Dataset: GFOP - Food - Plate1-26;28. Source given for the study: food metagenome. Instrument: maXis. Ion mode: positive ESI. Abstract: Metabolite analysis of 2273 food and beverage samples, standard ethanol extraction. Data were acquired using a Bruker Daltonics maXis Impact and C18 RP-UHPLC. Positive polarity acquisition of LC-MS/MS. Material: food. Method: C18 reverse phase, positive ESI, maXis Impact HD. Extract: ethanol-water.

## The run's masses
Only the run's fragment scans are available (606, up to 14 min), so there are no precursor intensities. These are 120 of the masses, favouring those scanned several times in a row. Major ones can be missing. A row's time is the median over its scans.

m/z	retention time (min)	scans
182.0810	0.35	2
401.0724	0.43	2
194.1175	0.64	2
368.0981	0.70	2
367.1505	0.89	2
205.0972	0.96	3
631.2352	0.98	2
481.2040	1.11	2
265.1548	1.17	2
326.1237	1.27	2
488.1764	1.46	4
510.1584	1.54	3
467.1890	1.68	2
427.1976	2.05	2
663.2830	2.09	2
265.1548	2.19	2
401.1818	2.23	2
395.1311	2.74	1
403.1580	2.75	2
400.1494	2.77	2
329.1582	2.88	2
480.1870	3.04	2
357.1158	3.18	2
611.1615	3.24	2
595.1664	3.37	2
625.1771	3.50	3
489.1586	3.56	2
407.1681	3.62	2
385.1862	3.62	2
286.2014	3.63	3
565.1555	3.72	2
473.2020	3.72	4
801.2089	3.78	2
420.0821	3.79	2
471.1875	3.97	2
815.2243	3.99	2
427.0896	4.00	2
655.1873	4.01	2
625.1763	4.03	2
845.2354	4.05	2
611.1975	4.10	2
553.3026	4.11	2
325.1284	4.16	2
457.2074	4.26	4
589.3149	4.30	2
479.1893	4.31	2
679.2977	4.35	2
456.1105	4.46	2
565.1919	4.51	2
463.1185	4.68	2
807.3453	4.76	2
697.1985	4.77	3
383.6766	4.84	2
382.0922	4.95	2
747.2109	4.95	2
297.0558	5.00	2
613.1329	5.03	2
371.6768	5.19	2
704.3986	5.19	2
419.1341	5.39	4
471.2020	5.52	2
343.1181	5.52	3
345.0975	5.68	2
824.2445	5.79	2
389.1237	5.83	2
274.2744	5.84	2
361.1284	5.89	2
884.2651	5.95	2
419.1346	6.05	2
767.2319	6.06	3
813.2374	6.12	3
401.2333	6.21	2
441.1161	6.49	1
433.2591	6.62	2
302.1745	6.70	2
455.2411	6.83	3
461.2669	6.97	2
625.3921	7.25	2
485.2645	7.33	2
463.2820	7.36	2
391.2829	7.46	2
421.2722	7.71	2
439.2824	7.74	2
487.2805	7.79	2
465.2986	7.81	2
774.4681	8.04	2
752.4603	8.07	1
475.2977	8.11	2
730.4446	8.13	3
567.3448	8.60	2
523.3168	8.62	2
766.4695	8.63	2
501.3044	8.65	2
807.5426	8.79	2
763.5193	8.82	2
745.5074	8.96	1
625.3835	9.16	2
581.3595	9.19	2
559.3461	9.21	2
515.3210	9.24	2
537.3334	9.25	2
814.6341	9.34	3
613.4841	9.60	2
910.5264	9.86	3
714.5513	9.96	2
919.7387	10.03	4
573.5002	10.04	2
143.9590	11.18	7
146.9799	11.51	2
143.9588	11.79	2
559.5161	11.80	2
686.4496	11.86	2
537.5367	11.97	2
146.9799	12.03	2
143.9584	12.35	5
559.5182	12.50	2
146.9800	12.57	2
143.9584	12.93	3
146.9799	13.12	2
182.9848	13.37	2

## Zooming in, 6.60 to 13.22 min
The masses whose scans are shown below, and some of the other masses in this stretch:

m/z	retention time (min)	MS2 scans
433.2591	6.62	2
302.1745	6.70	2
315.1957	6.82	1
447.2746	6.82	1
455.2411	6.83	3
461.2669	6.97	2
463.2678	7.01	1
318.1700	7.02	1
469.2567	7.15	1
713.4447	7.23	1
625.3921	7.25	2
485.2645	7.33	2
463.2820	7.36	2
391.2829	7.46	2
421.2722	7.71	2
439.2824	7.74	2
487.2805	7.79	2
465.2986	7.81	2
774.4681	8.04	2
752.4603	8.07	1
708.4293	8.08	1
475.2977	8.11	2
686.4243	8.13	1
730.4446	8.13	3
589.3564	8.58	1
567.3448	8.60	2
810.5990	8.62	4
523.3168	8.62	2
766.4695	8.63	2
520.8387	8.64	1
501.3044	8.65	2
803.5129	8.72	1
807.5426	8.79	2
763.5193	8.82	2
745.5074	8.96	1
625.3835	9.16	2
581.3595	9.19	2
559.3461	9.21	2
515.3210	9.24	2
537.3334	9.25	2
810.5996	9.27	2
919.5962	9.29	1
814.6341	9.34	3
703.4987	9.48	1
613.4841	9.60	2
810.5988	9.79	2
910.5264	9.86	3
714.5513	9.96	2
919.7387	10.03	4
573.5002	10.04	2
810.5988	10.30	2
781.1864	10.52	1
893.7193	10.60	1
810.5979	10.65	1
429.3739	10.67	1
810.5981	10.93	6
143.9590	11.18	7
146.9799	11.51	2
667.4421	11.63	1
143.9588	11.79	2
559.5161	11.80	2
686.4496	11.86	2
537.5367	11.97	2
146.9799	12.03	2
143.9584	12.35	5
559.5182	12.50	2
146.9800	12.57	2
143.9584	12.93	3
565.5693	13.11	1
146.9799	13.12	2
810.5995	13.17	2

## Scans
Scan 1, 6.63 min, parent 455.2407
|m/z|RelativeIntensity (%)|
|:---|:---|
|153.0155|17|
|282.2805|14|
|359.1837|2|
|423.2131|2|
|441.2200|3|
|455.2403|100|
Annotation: The ion is C25H36NaO6+. Likely class: Prenol lipids.
Fragment ions:
- 153.0155 C5H6NaO4+
- 423.2131 C24H32NaO5+ (CH4O lost)
- 455.2403 C25H36NaO6+ (precursor)

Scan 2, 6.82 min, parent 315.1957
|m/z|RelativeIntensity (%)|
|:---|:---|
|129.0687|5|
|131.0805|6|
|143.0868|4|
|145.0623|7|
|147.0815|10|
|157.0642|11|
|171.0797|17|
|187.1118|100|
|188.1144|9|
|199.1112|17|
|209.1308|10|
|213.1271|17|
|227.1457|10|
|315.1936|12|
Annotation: [M+H]+, C20H26O3, CC(C)c1ccc2c(c1)C(=O)CC1C(C)(C(=O)O)CCCC21C, 1,4a-dimethyl-9-oxo-7-propan-2-yl-3,4,10,10a-tetrahydro-2H-phenanthrene-1-carboxylic acid [level 2].
Fragment ions:
- 157.0642 C11H9O+ (C9H18O2 lost)
- 171.0797 C12H11O+ (C8H16O2 lost)
- 187.1118 C13H15O+ (C7H12O2 lost)
- 199.1112 C14H15O+ (C6H12O2 lost)
- 213.1271 C15H17O+ (C5H10O2 lost)
- 315.1936 C20H27O3+ (precursor)

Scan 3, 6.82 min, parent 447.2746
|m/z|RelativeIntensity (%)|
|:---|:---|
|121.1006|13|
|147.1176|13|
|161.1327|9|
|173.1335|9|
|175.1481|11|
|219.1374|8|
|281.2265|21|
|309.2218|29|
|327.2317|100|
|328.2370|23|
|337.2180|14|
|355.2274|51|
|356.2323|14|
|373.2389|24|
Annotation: Ion formula probably C26H39O6+.
Possible structures for C26H38O6 [M+H]+ (probability):
- CCOC(=O)C1C2CC3C4(C)CCCC(C)(C(=O)O)C4CCC3(C=C2C(C)C)C1C(=O)O, p=0.26
- other, p=0.74
Fragment ions:
- 121.1006 C9H13+
- 147.1176 C11H15+
- 161.1327 C12H17+
- 175.1481 C13H19+
- 219.1374 C14H19O2+
- 281.2265 C21H29+ (C5H10O6 lost)
- 309.2218 C22H29O+ (C4H10O5 lost)
- 327.2317 C22H31O2+ (C4H8O4 lost)
- 355.2274 C23H31O3+ (C3H8O3 lost)

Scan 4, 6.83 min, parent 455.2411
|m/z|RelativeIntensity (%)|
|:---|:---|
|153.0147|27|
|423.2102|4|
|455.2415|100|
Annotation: C25H36NaO6+; most likely C25H36O6 as [M+Na]+. No structure assigned. A better scan would help confirm this.
Fragment ions:
- 153.0147 C5H6NaO4+
- 455.2415 C25H36NaO6+ (precursor)

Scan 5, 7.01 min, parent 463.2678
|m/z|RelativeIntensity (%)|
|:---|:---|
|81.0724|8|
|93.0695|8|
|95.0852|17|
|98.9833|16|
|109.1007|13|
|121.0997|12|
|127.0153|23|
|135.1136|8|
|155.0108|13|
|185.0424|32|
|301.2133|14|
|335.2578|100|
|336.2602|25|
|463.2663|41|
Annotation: Ion formula probably C24H40NaO7+. Another ion of the same compound would help confirm this.
Fragment ions:
- 93.0695 C7H9+
- 95.0852 C7H11+
- 109.1007 C8H13+
- 127.0153 C7H4NaO+
- 185.0424 C6H10NaO5+
- 301.2133 C18H30NaO2+ (C6H10O5 lost)
- 335.2578 C21H35O3+ (C3H5NaO4 lost)
- 463.2663 C24H40NaO7+ (precursor)

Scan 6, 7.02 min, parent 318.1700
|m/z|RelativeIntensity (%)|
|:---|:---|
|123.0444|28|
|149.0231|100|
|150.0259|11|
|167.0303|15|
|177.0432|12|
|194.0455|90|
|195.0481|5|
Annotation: The ion is C18H24NO4+.
Fragment ions:
- 123.0444 C7H7O2+ (C11H17NO2 lost)
- 149.0231 C8H5O3+ (C10H19NO lost)
- 194.0455 C9H8NO4+ (C9H16 lost)

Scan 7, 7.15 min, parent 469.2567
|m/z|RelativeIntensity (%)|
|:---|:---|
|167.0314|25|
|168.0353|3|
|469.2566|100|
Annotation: Ion formula probably C26H38NaO6+. Another ion of the same compound would help confirm this.
Fragment ions:
- 167.0314 C6H8NaO4+
- 469.2566 C26H38NaO6+ (precursor)

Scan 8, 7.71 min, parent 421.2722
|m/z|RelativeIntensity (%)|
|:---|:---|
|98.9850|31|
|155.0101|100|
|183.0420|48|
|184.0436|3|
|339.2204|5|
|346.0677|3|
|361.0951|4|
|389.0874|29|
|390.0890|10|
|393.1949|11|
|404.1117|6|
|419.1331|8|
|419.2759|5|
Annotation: The ion is C21H42O6P+. Another ion of the same compound would help confirm this.
Fragment ions:
- 98.9850 H4O4P+
- 155.0101 C3H8O5P+
- 183.0420 C5H12O5P+

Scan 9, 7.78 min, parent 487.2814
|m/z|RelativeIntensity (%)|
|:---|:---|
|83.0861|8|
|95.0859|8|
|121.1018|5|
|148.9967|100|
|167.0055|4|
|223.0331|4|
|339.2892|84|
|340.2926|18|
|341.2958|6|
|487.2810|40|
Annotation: C23H45NaO7P+; most likely C23H45O7P as [M+Na]+. No structure assigned.
Possible structures for C23H45O7P [M+Na]+ (probability):
- CCCCCCCCC=CCCCCCCCC(=O)OCC(O)COP(=O)(O)OCC, p=0.45
- CCCCCCCCC=CCCCCCCCC(=O)OCC(O)COP(=O)(OC)OC, p=0.25
- other, p=0.30
Fragment ions:
- 83.0861 C6H11+
- 95.0859 C7H11+
- 121.1018 C9H13+
- 148.9967 C2H7NaO4P+
- 223.0331 C5H13NaO6P+
- 339.2892 C21H39O3+ (C2H6NaO4P lost)
- 487.2810 C23H45NaO7P+ (precursor)

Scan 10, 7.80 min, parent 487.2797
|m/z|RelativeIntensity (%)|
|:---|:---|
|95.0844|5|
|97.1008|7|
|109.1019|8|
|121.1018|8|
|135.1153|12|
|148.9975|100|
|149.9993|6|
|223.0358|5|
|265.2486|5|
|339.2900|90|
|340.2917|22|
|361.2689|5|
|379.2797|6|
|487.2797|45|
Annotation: C23H45NaO7P+; most likely C23H45O7P as [M+Na]+. No structure assigned. Likely class: Glycerophospholipids.
Possible structures for C23H45O7P [M+Na]+ (probability):
- CCCCCCCCC=CCCCCCCCC(=O)OCC(O)COP(=O)(O)OCC, p=0.45
- CCCCCCCCC=CCCCCCCCC(=O)OCC(O)COP(=O)(OC)OC, p=0.25
- other, p=0.30
Fragment ions:
- 97.1008 C7H13+
- 109.1019 C8H13+
- 121.1018 C9H13+
- 148.9975 C2H7NaO4P+
- 339.2900 C21H39O3+ (C2H6NaO4P lost)
- 487.2797 C23H45NaO7P+ (precursor)

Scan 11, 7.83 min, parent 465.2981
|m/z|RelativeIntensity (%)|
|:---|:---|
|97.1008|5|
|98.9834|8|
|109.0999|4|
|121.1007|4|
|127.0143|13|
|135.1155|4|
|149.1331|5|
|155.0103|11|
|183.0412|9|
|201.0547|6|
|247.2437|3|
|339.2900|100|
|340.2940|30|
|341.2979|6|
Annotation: Appears at about the same time as scan 9, and the two masses fit one molecule, C23H45O7P, as [M+Na]+ there and [M+H]+ here. The ion is then C23H46O7P+.
Possible structures for C23H45O7P [M+H]+ (probability):
- CCCCCCCCC=CCCCCCCCC(=O)OCC(O)COP(=O)(O)OCC, p=0.48
- CCCCCCCCC=CCCCCCCCC(=O)OCC(O)COP(=O)(OC)OC, p=0.19
- other, p=0.33
Fragment ions:
- 97.1008 C7H13+
- 98.9834 H4O4P+
- 121.1007 C9H13+
- 149.1331 C11H17+
- 155.0103 C3H8O5P+
- 183.0412 C5H12O5P+
- 339.2900 C21H39O3+ (C2H7O4P lost)

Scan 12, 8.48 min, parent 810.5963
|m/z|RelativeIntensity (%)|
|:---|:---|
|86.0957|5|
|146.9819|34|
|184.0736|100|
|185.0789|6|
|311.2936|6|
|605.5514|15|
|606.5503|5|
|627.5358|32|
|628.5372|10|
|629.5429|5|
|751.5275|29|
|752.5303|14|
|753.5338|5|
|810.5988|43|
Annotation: The ion is C44H86NNaO8P+.
Fragment ions:
- 86.0957 C5H12N+
- 146.9819 C2H5NaO4P+
- 311.2936 C20H39O2+
- 605.5514 C39H73O4+
- 627.5358 C41H71O4+
- 810.5988 C44H86NNaO8P+ (precursor)

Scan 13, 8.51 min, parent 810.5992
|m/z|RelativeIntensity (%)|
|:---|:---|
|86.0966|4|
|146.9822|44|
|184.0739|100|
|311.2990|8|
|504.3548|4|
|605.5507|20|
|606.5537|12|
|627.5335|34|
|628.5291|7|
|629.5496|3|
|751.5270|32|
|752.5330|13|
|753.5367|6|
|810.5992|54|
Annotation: The ion is C44H86NNaO8P+.
Fragment ions:
- 86.0966 C5H12N+
- 146.9822 C2H5NaO4P+
- 605.5507 C39H73O4+
- 628.5291 C38H71NNaO4+ (C6H15O4P lost)
- 751.5270 C41H77NaO8P+ (C3H9N lost)
- 810.5992 C44H86NNaO8P+ (precursor)

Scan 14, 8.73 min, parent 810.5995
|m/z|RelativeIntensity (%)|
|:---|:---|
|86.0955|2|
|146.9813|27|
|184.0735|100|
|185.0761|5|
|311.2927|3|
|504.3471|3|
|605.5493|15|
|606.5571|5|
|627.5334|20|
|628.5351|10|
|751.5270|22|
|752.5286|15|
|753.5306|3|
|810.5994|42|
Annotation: The ion is C44H86NNaO8P+.
Fragment ions:
- 146.9813 C2H5NaO4P+
- 751.5270 C41H77NaO8P+ (C3H9N lost)
- 810.5994 C44H86NNaO8P+ (precursor)

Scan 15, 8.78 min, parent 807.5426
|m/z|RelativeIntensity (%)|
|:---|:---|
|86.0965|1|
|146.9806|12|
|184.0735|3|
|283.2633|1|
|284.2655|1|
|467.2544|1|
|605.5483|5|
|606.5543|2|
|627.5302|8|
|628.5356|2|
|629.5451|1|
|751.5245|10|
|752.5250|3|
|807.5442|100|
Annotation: Ion formula probably C40H80NaO14+. Another ion of the same compound would help confirm this.

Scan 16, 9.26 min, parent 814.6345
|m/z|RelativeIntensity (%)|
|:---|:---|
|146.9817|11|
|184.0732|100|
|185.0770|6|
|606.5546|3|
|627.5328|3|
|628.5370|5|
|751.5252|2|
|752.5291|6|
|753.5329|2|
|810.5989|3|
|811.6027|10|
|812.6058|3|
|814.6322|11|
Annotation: C46H89NO8P+; most likely C46H88NO8P as [M+H]+. No structure assigned.
Fragment ions:
- 184.0732 C5H15NO4P+
- 814.6322 C46H89NO8P+ (precursor)

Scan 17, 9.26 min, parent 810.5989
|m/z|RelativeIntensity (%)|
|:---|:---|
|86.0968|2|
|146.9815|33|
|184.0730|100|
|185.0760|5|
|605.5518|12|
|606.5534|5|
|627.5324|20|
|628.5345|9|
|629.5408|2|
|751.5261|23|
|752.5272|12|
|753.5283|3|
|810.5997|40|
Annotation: The ion is C44H86NNaO8P+.
Fragment ions:
- 146.9815 C2H5NaO4P+
- 751.5261 C41H77NaO8P+ (C3H9N lost)
- 810.5997 C44H86NNaO8P+ (precursor)

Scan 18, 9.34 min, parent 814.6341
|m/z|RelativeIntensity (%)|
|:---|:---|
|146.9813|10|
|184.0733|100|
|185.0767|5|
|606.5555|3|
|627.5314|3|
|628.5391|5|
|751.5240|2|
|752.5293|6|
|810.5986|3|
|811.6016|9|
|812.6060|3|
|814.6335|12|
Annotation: C46H89NO8P+; most likely C46H88NO8P as [M+H]+. No structure assigned.
Fragment ions:
- 184.0733 C5H15NO4P+
- 814.6335 C46H89NO8P+ (precursor)

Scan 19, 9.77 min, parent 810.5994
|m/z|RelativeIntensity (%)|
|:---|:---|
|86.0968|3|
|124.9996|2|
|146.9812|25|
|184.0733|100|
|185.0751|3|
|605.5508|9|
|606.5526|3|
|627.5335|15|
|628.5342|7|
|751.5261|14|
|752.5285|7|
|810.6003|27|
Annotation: The ion is C44H86NNaO8P+. Likely class: Glycerophospholipids.
Fragment ions:
- 146.9812 C2H5NaO4P+
- 605.5508 C39H73O4+
- 751.5261 C41H77NaO8P+ (C3H9N lost)
- 810.6003 C44H86NNaO8P+ (precursor)

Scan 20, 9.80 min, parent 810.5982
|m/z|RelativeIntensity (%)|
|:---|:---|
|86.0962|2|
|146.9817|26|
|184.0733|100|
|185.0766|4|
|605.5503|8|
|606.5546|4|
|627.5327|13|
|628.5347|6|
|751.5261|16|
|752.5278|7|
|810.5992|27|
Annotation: The ion is C44H86NNaO8P+. Likely class: Glycerophospholipids.
Fragment ions:
- 146.9817 C2H5NaO4P+
- 605.5503 C39H73O4+
- 751.5261 C41H77NaO8P+ (C3H9N lost)
- 810.5992 C44H86NNaO8P+ (precursor)

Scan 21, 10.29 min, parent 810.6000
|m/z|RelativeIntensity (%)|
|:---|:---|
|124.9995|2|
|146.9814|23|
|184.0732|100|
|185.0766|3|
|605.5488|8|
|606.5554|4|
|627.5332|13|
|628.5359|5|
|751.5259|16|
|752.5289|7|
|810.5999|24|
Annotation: The ion is C44H86NNaO8P+.
Fragment ions:
- 146.9814 C2H5NaO4P+
- 751.5259 C41H77NaO8P+ (C3H9N lost)
- 810.5999 C44H86NNaO8P+ (precursor)

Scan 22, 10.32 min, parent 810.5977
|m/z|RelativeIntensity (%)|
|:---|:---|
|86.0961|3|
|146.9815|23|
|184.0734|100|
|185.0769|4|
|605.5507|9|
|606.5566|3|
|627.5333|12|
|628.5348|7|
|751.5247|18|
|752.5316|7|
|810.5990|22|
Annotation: The ion is C44H86NNaO8P+. Likely class: Glycerophospholipids.
Fragment ions:
- 146.9815 C2H5NaO4P+
- 605.5507 C39H73O4+
- 751.5247 C41H77NaO8P+ (C3H9N lost)
- 810.5990 C44H86NNaO8P+ (precursor)

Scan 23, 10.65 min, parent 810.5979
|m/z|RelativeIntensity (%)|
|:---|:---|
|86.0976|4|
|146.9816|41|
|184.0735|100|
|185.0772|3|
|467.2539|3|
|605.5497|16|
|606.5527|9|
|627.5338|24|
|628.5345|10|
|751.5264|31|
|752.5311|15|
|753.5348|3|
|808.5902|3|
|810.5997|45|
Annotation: The ion is C44H86NNaO8P+.
Fragment ions:
- 146.9816 C2H5NaO4P+
- 751.5264 C41H77NaO8P+ (C3H9N lost)
- 810.5997 C44H86NNaO8P+ (precursor)

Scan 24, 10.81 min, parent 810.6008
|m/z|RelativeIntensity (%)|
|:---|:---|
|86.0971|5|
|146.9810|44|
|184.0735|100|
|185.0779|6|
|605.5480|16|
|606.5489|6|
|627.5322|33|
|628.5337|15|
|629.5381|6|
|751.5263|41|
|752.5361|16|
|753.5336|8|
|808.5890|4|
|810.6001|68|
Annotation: The ion is C44H86NNaO8P+.
Fragment ions:
- 86.0971 C5H12N+
- 146.9810 C2H5NaO4P+
- 751.5263 C41H77NaO8P+ (C3H9N lost)
- 810.6001 C44H86NNaO8P+ (precursor)

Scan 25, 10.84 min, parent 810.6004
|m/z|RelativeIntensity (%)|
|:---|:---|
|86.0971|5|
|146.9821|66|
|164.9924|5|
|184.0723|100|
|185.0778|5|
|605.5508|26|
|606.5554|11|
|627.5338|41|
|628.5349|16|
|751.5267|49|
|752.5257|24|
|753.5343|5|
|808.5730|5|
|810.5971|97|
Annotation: The ion is C44H86NNaO8P+.
Fragment ions:
- 86.0971 C5H12N+
- 146.9821 C2H5NaO4P+
- 164.9924 C2H7NaO5P+
- 605.5508 C39H73O4+
- 751.5267 C41H77NaO8P+ (C3H9N lost)
- 810.5971 C44H86NNaO8P+ (precursor)

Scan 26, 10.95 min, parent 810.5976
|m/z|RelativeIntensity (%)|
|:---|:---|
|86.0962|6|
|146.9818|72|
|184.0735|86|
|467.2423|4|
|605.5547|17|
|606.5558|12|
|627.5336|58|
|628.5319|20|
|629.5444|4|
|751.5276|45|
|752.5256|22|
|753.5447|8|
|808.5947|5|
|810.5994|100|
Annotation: The ion is C44H86NNaO8P+. Likely class: Glycerophospholipids.
Fragment ions:
- 86.0962 C5H12N+
- 146.9818 C2H5NaO4P+
- 605.5547 C42H71NO+•

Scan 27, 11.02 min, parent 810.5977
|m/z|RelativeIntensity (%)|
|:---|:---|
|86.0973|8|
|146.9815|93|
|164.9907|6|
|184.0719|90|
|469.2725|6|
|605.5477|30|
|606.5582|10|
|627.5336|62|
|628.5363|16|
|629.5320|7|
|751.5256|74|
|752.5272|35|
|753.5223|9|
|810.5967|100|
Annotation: The ion is C44H86NNaO8P+.
Fragment ions:
- 86.0973 C5H12N+
- 146.9815 C2H5NaO4P+
- 751.5256 C41H77NaO8P+ (C3H9N lost)
- 810.5967 C44H86NNaO8P+ (precursor)

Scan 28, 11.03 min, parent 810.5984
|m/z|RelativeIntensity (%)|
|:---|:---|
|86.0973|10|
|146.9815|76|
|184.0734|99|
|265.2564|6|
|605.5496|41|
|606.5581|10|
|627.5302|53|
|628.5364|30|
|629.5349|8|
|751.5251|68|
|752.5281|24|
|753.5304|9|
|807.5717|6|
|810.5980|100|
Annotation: The ion is C44H86NNaO8P+.
Fragment ions:
- 86.0973 C5H12N+
- 146.9815 C2H5NaO4P+
- 627.5302 C39H72NaO4+ (C5H14NO4P lost)
- 751.5251 C41H77NaO8P+ (C3H9N lost)
- 810.5980 C44H86NNaO8P+ (precursor)

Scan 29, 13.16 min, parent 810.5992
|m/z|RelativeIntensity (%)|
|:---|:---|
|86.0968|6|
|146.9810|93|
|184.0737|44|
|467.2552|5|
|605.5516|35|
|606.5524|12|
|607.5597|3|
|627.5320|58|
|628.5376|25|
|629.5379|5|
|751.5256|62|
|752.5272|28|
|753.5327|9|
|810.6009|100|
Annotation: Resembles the [M+Na]+ spectrum of PC 34:1 (m/z 782.5670); the precursor differs by +C2H4. (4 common, 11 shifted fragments) Ion C44H86NNaO8P+, neutral C44H86NO8P. Most simply C2H4 more (chain two carbons longer, or two methyls), position undetermined. The formula is firmer than the structure.
Fragment ions:
- 146.9810 C2H5NaO4P+
- 605.5516 C39H73O4+
- 751.5256 C41H77NaO8P+ (C3H9N lost)
- 810.6009 C44H86NNaO8P+ (precursor)

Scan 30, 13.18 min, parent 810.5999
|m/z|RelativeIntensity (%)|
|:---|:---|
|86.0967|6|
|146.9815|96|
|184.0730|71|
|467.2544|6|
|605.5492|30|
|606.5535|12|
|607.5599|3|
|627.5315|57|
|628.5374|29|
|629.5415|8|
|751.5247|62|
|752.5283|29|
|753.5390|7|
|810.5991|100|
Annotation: The ion is C44H86NNaO8P+.
Fragment ions:
- 86.0967 C5H12N+
- 146.9815 C2H5NaO4P+
- 467.2544 C23H41NaO6P+
- 627.5315 C39H72NaO4+ (C5H14NO4P lost)
- 628.5374 C35H76NNaO4P+ (C9H10O4 lost)
- 751.5247 C41H77NaO8P+ (C3H9N lost)
- 753.5390 C41H79NaO8P+ (C3H7N lost)
- 810.5991 C44H86NNaO8P+ (precursor)

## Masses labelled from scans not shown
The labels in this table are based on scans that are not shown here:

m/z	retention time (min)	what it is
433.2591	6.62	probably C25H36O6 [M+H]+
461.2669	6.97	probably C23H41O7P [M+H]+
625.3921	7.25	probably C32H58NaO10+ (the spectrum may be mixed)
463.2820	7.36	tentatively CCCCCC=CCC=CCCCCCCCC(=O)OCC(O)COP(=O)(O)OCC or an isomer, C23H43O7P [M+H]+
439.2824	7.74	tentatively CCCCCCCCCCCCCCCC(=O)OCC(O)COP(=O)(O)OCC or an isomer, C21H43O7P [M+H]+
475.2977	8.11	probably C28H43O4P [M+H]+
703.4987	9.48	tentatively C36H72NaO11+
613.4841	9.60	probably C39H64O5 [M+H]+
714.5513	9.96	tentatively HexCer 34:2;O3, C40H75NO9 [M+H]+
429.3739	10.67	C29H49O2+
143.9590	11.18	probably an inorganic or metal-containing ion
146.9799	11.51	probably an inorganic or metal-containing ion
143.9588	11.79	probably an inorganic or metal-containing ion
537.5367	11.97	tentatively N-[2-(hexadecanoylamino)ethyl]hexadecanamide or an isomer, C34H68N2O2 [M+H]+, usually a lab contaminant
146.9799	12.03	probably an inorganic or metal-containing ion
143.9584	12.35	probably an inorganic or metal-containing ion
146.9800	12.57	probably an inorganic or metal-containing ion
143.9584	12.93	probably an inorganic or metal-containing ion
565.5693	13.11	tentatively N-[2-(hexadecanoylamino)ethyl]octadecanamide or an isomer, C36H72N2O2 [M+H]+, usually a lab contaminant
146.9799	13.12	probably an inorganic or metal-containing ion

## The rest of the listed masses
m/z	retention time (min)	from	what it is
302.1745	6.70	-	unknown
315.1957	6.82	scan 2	putatively 1,4a-dimethyl-9-oxo-7-propan-2-yl-3,4,10,10a-tetrahydro-2H-phenanthrene-1-carboxylic acid, C20H26O3 [M+H]+
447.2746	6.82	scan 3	tentatively C26H39O6+
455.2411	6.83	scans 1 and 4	probably C25H36O6 [M+Na]+
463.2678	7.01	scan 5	tentatively C24H40NaO7+
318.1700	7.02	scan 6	C18H24NO4+
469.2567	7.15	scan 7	tentatively C26H38NaO6+
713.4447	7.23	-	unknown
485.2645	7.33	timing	probably [M+Na]+ of the molecule that gives 463.2820 (tentatively CCCCCC=CCC=CCCCCCCCC(=O)OCC(O)COP(=O)(O)OCC or an isomer)
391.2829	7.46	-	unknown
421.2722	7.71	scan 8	probably C21H42O6P+
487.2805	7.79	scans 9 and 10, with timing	probably [M+Na]+ of the molecule that gives 465.2986 (C23H45O7P)
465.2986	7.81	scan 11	probably C23H45O7P [M+H]+
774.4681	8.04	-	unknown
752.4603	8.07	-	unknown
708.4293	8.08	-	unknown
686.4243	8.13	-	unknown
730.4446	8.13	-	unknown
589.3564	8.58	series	probably a PEG-type polymer or detergent, one of a series with steps of C2H4O
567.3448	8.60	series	probably a PEG-type polymer or detergent, one of a series with steps of C2H4O
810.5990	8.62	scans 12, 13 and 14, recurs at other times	C44H86NNaO8P+ (perhaps background, or a peak's tail)
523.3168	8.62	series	probably a PEG-type polymer or detergent, one of a series with steps of C2H4O
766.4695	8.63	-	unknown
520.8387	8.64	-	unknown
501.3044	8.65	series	probably a PEG-type polymer or detergent, one of a series with steps of C2H4O
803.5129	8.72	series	probably a PEG-type polymer or detergent, one of a series with steps of C2H4O
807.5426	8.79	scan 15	tentatively C40H80NaO14+
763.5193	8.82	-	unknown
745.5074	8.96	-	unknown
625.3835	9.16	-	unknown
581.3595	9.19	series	probably a PEG-type polymer or detergent, one of a series with steps of C2H4O
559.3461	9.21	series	probably a PEG-type polymer or detergent, one of a series with steps of C2H4O
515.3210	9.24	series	probably a PEG-type polymer or detergent, one of a series with steps of C2H4O
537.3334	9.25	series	probably a PEG-type polymer or detergent, one of a series with steps of C2H4O
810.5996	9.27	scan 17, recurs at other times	C44H86NNaO8P+ (perhaps background, or a peak's tail)
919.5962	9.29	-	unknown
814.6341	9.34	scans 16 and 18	probably C46H88NO8P [M+H]+
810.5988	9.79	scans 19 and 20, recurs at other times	C44H86NNaO8P+ (perhaps background, or a peak's tail)
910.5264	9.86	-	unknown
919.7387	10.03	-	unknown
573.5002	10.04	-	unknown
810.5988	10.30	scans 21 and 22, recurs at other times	C44H86NNaO8P+ (perhaps background, or a peak's tail)
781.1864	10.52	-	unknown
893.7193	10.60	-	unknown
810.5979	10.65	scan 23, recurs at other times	C44H86NNaO8P+ (perhaps background, or a peak's tail)
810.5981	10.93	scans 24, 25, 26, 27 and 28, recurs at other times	C44H86NNaO8P+ (perhaps background, or a peak's tail)
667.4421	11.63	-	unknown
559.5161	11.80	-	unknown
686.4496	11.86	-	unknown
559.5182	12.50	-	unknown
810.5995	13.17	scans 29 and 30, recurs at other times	probably C44H86NO8P [M+Na]+ (perhaps background, or a peak's tail)

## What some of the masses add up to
- At 7.36 min, 2 masses probably come from one molecule, tentatively CCCCCC=CCC=CCCCCCCCC(=O)OCC(O)COP(=O)(O)OCC or an isomer (C23H43O7P): 463.2820 [M+H]+ and 485.2645 [M+Na]+.
- At 7.81 min, 2 masses probably come from one molecule, C23H45O7P: 465.2986 [M+H]+ and 487.2805 [M+Na]+.